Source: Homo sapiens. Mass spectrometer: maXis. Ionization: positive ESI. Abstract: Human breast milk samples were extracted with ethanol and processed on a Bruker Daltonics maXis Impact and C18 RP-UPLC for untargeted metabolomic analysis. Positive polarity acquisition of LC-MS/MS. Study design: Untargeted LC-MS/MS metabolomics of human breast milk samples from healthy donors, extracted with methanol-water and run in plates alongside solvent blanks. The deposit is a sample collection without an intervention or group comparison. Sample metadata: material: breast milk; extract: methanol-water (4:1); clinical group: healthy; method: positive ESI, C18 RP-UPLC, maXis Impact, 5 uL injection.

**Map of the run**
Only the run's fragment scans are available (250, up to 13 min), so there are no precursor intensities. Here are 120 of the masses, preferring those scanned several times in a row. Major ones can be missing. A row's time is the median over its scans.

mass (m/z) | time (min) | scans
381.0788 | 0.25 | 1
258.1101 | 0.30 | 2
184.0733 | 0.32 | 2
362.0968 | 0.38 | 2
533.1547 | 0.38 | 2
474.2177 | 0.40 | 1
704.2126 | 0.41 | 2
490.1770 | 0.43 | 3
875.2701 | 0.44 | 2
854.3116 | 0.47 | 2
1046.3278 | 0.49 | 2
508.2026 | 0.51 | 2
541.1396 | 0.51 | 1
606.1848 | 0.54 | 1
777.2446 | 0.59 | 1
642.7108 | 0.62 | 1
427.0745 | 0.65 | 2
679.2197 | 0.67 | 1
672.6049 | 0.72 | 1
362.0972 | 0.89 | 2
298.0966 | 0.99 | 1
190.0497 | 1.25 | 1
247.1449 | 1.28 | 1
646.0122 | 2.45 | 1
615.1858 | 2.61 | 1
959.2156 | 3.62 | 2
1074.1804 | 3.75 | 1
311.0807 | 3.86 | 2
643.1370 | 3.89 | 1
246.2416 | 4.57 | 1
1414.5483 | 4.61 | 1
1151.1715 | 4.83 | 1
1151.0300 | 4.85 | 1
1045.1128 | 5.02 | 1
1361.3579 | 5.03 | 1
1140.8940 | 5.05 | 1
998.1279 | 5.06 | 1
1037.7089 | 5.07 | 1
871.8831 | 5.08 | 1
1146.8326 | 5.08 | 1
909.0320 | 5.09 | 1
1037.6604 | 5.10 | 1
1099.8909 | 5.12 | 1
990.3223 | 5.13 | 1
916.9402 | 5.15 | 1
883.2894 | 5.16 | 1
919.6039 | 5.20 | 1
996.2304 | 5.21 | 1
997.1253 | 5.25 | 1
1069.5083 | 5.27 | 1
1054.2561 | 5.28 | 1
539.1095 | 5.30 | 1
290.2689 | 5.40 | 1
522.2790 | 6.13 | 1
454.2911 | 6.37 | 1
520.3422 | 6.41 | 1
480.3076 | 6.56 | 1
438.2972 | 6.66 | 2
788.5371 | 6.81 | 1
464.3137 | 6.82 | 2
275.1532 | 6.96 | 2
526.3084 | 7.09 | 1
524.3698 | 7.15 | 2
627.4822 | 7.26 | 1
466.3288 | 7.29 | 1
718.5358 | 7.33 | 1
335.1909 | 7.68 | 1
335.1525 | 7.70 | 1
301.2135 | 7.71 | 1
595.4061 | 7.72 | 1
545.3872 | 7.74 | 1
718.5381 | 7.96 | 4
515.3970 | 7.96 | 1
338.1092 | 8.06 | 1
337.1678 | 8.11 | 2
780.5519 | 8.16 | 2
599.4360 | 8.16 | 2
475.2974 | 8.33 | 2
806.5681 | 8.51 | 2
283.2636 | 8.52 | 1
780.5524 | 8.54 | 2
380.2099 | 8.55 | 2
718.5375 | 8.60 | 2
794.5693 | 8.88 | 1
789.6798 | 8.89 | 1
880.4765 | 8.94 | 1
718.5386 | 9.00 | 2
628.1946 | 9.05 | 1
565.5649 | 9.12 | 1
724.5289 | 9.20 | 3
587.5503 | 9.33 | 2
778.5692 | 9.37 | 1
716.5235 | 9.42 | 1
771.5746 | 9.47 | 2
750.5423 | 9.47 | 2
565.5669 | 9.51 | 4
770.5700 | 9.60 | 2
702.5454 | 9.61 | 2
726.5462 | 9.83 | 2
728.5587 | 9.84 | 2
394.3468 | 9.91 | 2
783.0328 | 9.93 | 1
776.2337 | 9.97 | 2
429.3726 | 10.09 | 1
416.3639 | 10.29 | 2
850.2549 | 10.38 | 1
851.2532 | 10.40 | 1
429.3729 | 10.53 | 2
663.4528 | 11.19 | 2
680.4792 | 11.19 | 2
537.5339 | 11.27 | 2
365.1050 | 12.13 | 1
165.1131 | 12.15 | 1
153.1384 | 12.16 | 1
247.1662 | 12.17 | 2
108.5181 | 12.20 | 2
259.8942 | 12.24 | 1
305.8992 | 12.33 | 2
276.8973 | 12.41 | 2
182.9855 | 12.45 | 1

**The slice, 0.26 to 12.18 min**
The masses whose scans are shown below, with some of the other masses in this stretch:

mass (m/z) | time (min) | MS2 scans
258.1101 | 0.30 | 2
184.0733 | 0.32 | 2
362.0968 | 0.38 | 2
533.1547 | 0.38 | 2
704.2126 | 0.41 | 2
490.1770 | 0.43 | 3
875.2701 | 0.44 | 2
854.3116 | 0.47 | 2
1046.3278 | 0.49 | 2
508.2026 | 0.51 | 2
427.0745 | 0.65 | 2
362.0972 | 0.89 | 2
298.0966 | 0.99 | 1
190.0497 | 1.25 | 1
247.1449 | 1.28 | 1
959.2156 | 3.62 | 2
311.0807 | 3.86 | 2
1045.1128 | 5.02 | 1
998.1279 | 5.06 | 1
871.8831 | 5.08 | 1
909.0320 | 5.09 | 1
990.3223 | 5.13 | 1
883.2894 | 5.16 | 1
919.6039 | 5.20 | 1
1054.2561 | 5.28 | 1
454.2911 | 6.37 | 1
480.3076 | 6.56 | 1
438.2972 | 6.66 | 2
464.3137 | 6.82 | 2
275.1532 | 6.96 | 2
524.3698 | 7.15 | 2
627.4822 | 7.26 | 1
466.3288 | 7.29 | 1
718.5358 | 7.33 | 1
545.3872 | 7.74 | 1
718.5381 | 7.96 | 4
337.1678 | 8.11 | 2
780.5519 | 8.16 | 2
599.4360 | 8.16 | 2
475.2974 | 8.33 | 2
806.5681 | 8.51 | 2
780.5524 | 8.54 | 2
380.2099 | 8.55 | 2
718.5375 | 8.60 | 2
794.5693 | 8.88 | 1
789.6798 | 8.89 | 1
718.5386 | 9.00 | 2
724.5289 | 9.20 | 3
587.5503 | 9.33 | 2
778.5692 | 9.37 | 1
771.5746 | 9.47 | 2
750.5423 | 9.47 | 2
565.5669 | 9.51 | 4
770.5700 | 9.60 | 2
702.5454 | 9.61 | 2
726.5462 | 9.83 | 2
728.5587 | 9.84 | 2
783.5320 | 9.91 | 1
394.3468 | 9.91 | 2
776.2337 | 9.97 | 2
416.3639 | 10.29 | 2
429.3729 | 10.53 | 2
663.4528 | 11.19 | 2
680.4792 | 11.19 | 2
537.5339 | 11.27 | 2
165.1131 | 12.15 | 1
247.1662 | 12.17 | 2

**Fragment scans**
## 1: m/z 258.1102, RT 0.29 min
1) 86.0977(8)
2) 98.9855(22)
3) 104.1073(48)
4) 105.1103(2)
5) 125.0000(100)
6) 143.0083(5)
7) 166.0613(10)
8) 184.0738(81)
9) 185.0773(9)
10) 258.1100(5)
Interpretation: Putatively Glycero-3-phosphocholine (C8H20NO6P, [M+H]+): C(C[N+](C)(C)C)OP(=O)([O-])OCC(O)CO A positional isomer or stereoisomer could give the same spectrum.

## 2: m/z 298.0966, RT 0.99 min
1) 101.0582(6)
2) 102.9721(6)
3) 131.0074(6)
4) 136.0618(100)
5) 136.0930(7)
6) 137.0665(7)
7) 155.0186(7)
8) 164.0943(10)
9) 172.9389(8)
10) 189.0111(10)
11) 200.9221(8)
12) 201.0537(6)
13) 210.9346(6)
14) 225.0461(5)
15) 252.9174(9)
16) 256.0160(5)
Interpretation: Assigned ions: 189.0111 C9H5N2OS+, 136.0618 C5H6N5+. C11H16N5O3S+; most likely C11H15N5O3S as [M+H]+. No structure assigned. Confidence 0.92.
Candidates for C11H15N5O3S [M+H]+, with the chance of each: 26% 5'-methylthioadenosine, CSCC1OC(n2cnc3c(N)ncnc32)C(O)C1O | 3% CC1(n2cnc3c(N)ncnc32)OC(CO)C(O)C1S | 71% something else

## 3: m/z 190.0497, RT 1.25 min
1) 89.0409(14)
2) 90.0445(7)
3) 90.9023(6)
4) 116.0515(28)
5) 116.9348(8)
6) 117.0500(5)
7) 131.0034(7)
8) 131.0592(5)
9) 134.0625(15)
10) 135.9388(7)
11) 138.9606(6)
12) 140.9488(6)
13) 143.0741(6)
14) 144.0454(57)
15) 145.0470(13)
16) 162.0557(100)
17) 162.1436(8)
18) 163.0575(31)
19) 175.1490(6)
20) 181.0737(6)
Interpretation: Neutral losses: CO to 162.0557, CH2O2 to 144.0454. Ion formula C10H8NO3+; adduct and structure open. A better scan would help confirm this.

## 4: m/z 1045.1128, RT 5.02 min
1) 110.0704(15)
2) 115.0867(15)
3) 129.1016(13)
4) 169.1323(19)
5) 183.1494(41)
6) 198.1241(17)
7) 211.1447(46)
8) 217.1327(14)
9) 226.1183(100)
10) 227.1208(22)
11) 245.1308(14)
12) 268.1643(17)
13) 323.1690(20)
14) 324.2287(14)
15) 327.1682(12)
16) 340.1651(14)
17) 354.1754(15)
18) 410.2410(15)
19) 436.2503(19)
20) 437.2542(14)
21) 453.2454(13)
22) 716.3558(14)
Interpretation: Fragments with one fitting formula: 115.0867 C5H11N2O+, 110.0704 C5H8N3+. No confident formula. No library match.

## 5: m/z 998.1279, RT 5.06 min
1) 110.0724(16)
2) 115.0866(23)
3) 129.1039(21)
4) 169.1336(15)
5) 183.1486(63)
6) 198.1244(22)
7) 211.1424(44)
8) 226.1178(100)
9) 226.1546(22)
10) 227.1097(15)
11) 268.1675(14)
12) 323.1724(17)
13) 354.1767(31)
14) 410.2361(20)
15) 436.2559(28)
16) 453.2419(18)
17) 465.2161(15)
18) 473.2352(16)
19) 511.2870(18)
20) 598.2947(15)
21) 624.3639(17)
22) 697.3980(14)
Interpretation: Fragments with one fitting formula: 169.1336 C9H17N2O+, 115.0866 C5H11N2O+. No confident formula. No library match.

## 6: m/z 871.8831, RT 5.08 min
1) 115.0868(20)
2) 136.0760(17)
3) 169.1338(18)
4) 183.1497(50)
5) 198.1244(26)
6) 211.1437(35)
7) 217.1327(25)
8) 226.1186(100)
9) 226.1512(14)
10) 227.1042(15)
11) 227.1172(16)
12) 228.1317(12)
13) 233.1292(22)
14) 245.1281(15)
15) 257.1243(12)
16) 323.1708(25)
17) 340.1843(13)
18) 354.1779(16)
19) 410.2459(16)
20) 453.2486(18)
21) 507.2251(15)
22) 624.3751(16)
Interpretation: Fragments with one fitting formula: 169.1338 C9H17N2O+, 136.0760 C8H10NO+, 115.0868 C5H11N2O+. No confident formula. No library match.

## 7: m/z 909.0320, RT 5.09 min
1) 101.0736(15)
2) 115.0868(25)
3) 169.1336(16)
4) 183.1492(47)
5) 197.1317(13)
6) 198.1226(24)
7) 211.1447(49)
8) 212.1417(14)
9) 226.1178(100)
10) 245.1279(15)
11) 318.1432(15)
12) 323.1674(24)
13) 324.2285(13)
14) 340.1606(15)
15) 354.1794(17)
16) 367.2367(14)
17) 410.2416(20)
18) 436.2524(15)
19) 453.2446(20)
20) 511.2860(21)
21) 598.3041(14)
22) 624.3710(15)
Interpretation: Fragments with one fitting formula: 169.1336 C9H17N2O+, 115.0868 C5H11N2O+. No confident formula. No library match.

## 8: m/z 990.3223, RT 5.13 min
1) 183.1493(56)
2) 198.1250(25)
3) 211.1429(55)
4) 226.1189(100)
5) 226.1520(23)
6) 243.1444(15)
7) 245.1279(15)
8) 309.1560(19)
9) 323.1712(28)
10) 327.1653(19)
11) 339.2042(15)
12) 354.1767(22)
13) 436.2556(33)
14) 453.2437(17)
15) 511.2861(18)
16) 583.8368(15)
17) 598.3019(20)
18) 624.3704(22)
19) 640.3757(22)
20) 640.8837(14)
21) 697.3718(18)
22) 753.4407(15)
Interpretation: No confident formula. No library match.

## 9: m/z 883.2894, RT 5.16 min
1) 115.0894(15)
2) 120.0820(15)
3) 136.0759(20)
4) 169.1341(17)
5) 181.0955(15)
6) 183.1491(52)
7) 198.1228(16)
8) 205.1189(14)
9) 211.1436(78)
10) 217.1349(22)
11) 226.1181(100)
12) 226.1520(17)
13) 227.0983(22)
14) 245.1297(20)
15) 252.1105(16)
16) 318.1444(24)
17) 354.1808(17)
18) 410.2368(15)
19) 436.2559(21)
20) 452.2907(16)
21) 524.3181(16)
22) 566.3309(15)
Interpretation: Fragments with one fitting formula: 169.1341 C9H17N2O+, 136.0759 C8H10NO+. No confident formula. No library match.

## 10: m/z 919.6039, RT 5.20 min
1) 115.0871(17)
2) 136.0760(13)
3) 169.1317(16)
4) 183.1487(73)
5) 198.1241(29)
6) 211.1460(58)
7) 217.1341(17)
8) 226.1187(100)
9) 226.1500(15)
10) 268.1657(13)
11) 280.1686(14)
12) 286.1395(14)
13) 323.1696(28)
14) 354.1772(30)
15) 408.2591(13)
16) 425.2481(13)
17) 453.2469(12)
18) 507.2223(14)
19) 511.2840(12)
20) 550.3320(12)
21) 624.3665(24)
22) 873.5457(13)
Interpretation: Fragments with one fitting formula: 136.0760 C8H10NO+, 115.0871 C5H11N2O+. No confident formula. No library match.

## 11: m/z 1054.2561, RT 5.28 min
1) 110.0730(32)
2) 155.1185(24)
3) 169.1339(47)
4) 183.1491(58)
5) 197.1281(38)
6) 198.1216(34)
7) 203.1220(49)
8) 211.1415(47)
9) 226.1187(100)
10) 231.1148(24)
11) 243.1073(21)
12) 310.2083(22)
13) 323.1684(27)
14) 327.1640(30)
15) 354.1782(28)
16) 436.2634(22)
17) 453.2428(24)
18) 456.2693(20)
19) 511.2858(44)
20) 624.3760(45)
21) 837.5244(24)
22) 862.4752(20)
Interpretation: Fragments with one fitting formula: 169.1339 C9H17N2O+, 155.1185 C8H15N2O+. No confident formula. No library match.

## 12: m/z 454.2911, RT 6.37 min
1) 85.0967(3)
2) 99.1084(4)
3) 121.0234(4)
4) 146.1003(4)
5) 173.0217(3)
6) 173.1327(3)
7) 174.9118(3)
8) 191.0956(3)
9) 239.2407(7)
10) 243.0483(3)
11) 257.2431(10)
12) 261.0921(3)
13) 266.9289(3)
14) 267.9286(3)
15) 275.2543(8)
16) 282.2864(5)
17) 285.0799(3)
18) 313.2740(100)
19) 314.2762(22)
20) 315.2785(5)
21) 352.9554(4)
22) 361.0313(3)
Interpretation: Fragments are those of a lysophosphatidylethanolamine. Mass fits LPE 16:0, C21H44NO7P, as [M+H]+. Branching and the place of the chain on the backbone are not determined.

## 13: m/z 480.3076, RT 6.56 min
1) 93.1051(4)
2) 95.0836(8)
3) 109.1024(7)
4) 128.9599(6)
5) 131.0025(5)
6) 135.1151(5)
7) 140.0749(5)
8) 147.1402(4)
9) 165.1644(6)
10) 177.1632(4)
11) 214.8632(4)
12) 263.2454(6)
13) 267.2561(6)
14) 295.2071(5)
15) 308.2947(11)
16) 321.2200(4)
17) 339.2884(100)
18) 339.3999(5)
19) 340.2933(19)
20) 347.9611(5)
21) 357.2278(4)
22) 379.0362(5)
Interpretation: lysophosphatidylethanolamine; LPE 18:1; C23H46NO7P; [M+H]+. Double-bond position and branching are not determined.

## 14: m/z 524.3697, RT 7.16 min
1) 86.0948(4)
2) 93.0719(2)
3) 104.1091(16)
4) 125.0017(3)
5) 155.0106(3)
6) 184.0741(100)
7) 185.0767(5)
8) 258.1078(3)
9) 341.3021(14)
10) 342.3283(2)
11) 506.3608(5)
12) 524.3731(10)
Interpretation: Ion formula C26H55NO7P+; adduct and structure open. A better scan would help confirm this. Confidence 0.98.

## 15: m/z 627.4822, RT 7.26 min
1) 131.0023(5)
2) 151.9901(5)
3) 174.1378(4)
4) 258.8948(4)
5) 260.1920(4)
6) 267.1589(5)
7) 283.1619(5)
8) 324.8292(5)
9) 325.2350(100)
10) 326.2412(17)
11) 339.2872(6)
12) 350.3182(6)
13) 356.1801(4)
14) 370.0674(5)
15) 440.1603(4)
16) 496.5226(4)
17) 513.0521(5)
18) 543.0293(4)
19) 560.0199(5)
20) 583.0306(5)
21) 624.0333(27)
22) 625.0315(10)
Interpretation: Assigned ions: 339.2872 C19H40NaO3+, 325.2350 C17H34NaO4+, 267.1589 C15H23O4+. Ion formula C34H68NaO8+; adduct and structure open. Confidence 0.93.

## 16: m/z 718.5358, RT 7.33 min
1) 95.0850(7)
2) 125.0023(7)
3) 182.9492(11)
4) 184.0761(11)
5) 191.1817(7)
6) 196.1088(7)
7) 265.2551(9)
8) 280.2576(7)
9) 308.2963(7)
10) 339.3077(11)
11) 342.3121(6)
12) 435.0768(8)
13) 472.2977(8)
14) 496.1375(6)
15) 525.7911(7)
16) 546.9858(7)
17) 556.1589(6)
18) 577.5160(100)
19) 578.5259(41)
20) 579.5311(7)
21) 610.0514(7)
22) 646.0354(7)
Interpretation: Ion formula C39H77NO8P+; adduct and structure open. Confidence 0.99.

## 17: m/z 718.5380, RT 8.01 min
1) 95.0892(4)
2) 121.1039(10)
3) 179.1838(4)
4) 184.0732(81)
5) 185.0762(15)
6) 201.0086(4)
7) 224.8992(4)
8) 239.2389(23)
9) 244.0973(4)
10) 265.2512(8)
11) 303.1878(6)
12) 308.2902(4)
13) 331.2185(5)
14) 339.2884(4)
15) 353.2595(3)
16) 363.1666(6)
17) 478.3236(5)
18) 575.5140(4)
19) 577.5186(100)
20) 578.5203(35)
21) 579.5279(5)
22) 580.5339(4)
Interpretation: Assigned product ions: 577.5186 C37H69O4+, 265.2512 C18H33O+, 184.0732 C5H15NO4P+. Ion formula C39H77NO8P+; adduct and structure open. Confidence 1.00.

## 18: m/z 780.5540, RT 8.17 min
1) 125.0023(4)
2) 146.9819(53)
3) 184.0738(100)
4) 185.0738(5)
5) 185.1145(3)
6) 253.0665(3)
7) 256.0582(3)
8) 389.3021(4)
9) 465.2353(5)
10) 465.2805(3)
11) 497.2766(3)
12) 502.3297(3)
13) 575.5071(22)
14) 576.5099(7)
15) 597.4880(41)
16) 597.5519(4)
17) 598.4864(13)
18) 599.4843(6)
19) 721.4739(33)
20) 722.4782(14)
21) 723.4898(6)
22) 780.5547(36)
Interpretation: Fragment formulas: 723.4898 C39H73NaO8P+, 721.4739 C39H71NaO8P+, 465.2353 C23H39NaO6P+, 146.9819 C2H5NaO4P+. Ion formula probably C42H80NNaO8P+. Confidence 0.62.

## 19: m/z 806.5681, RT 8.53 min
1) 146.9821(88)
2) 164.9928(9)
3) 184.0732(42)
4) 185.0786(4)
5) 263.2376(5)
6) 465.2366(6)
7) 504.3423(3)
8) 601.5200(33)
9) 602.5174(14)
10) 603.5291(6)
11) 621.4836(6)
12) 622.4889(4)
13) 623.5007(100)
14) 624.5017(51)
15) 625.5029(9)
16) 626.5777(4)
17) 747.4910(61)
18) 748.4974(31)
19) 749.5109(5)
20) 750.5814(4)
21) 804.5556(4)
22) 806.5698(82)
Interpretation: Ion formula probably C44H82NNaO8P+. Confidence 0.74.

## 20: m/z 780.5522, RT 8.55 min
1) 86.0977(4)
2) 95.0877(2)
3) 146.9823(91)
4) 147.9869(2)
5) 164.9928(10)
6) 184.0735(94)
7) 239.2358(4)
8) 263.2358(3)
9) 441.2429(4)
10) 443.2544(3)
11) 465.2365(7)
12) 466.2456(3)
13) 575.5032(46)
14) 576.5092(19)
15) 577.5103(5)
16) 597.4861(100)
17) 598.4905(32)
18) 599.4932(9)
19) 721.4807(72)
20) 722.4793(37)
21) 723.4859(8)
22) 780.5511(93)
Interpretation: Ion formula C42H80NNaO8P+; adduct and structure open. Confidence 0.98. Likely class: Glycerophospholipids.

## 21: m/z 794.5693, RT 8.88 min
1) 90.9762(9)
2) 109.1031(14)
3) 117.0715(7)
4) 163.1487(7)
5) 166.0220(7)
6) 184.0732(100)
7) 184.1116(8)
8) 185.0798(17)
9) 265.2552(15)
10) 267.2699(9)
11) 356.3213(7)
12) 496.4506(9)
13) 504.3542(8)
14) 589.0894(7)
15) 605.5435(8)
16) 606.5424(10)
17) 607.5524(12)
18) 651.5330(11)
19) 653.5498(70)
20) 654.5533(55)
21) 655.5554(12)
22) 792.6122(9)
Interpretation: Assigned ions: 606.5424 C38H72NO4+, 496.4506 C34H58NO+, 185.0798 C9H13O4+, 184.0732 C5H15NO4P+. Ion formula C45H81NO8P+; adduct and structure open. Confidence 0.98.

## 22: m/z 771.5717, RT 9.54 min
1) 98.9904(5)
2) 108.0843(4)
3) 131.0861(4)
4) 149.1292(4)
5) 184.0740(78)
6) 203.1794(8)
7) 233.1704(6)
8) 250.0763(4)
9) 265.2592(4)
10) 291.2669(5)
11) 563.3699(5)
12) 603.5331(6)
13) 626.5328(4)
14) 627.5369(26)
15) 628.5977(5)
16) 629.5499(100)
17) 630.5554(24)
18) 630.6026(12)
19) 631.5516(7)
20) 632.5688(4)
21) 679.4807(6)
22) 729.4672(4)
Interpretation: Ion formula probably C43H81NO8P+. Confidence 0.86. Likely class: Glycerophospholipids. The selected precursor is its M+1 isotope peak.

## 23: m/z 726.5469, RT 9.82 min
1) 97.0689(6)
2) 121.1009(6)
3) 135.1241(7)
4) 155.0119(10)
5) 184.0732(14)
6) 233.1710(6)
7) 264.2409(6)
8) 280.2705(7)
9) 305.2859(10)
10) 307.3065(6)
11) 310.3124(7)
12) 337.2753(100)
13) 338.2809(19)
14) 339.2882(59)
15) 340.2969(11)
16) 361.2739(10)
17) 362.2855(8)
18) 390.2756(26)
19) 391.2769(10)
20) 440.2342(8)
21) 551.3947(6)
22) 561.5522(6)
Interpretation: Ion formula C41H77NO7P+; adduct and structure open. A better scan would help confirm this. Confidence 0.93.

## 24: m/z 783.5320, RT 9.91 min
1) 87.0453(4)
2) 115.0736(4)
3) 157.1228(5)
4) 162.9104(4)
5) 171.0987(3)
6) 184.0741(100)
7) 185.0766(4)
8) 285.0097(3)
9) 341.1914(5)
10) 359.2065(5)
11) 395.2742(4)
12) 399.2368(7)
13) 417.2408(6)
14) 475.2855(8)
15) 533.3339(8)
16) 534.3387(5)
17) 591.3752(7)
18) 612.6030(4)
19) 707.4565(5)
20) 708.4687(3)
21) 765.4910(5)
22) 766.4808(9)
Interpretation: Tentatively the lipid PC 34:6;O (C42H72NO9P, [M+NH4]+). A better scan would help confirm this. Confidence 0.67.

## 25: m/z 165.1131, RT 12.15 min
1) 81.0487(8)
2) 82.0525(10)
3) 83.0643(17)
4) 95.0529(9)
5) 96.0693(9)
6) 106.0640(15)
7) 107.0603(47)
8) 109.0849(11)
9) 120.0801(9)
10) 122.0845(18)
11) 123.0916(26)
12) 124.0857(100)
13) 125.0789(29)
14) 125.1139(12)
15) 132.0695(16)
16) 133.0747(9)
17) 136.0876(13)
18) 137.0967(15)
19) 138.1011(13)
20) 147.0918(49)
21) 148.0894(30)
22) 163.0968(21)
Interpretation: Neutral losses: HCN to 138.1011. Fragment formulas: 136.0876 C7H10N3+, 123.0916 C7H11N2+, 107.0603 C6H7N2+. Ion formula probably C8H13N4+.

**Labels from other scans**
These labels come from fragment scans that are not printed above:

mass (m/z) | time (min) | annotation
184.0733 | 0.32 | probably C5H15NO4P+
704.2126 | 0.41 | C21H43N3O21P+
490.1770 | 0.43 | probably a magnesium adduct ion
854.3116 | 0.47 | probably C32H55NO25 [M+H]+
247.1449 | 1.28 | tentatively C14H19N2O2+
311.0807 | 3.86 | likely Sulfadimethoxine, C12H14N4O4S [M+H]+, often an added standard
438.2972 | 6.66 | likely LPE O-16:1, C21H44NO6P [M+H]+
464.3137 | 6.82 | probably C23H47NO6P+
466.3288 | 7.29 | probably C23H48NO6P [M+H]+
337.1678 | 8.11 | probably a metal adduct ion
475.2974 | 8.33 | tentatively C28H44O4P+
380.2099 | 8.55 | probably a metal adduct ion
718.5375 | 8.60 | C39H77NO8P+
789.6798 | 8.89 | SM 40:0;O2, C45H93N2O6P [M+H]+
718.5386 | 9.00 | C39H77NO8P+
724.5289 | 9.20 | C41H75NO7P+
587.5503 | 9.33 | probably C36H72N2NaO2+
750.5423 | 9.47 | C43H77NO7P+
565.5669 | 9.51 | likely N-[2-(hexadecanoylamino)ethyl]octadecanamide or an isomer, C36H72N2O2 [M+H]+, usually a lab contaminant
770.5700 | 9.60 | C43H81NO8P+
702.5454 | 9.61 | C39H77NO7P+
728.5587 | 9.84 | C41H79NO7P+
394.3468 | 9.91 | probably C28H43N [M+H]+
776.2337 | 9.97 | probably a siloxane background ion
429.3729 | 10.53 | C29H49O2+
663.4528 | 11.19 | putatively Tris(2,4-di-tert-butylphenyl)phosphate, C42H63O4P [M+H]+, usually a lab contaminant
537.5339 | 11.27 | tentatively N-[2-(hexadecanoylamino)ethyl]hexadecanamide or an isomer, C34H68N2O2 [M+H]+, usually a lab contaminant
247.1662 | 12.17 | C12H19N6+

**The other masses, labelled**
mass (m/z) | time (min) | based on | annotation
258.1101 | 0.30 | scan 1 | putatively Glycero-3-phosphocholine, C8H20NO6P [M+H]+
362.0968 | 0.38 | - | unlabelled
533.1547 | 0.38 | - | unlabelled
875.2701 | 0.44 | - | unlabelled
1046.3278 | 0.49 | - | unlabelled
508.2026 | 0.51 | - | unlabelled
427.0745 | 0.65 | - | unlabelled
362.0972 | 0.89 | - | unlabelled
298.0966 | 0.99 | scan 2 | probably C11H15N5O3S [M+H]+
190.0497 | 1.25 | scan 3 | probably C10H8NO3+
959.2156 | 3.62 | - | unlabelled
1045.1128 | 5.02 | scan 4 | unlabelled
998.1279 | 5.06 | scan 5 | unlabelled
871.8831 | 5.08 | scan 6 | unlabelled
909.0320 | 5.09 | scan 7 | unlabelled
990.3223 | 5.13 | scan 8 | unlabelled
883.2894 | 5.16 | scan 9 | unlabelled
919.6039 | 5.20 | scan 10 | unlabelled
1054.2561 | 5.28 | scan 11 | unlabelled
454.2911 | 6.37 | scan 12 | LPE 16:0, C21H44NO7P [M+H]+
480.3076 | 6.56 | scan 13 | LPE 18:1, C23H46NO7P [M+H]+
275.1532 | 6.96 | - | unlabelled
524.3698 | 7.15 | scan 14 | probably C26H55NO7P+
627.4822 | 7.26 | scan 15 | C34H68NaO8+
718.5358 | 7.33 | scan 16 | C39H77NO8P+
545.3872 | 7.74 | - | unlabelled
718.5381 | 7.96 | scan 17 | C39H77NO8P+
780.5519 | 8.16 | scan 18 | tentatively C42H80NNaO8P+
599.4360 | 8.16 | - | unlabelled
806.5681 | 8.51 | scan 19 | tentatively C44H82NNaO8P+
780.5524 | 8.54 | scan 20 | C42H80NNaO8P+
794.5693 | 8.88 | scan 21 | C45H81NO8P+
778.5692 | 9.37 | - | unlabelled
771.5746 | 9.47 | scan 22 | perhaps an isotope peak of C43H81NO8P+
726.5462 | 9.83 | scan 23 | probably C41H77NO7P+
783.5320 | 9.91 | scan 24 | tentatively PC 34:6;O, C42H72NO9P [M+NH4]+
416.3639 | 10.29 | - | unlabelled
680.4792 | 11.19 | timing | probably [M+NH4]+ of the molecule that gives 663.4528 (putatively Tris(2,4-di-tert-butylphenyl)phosphate), usually a lab contaminant
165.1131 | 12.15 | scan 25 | tentatively C8H13N4+

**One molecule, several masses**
- At 11.19 min, 2 masses probably come from one molecule, putatively Tris(2,4-di-tert-butylphenyl)phosphate (C42H63O4P), usually a lab contaminant: 663.4528 [M+H]+ and 680.4792 [M+NH4]+.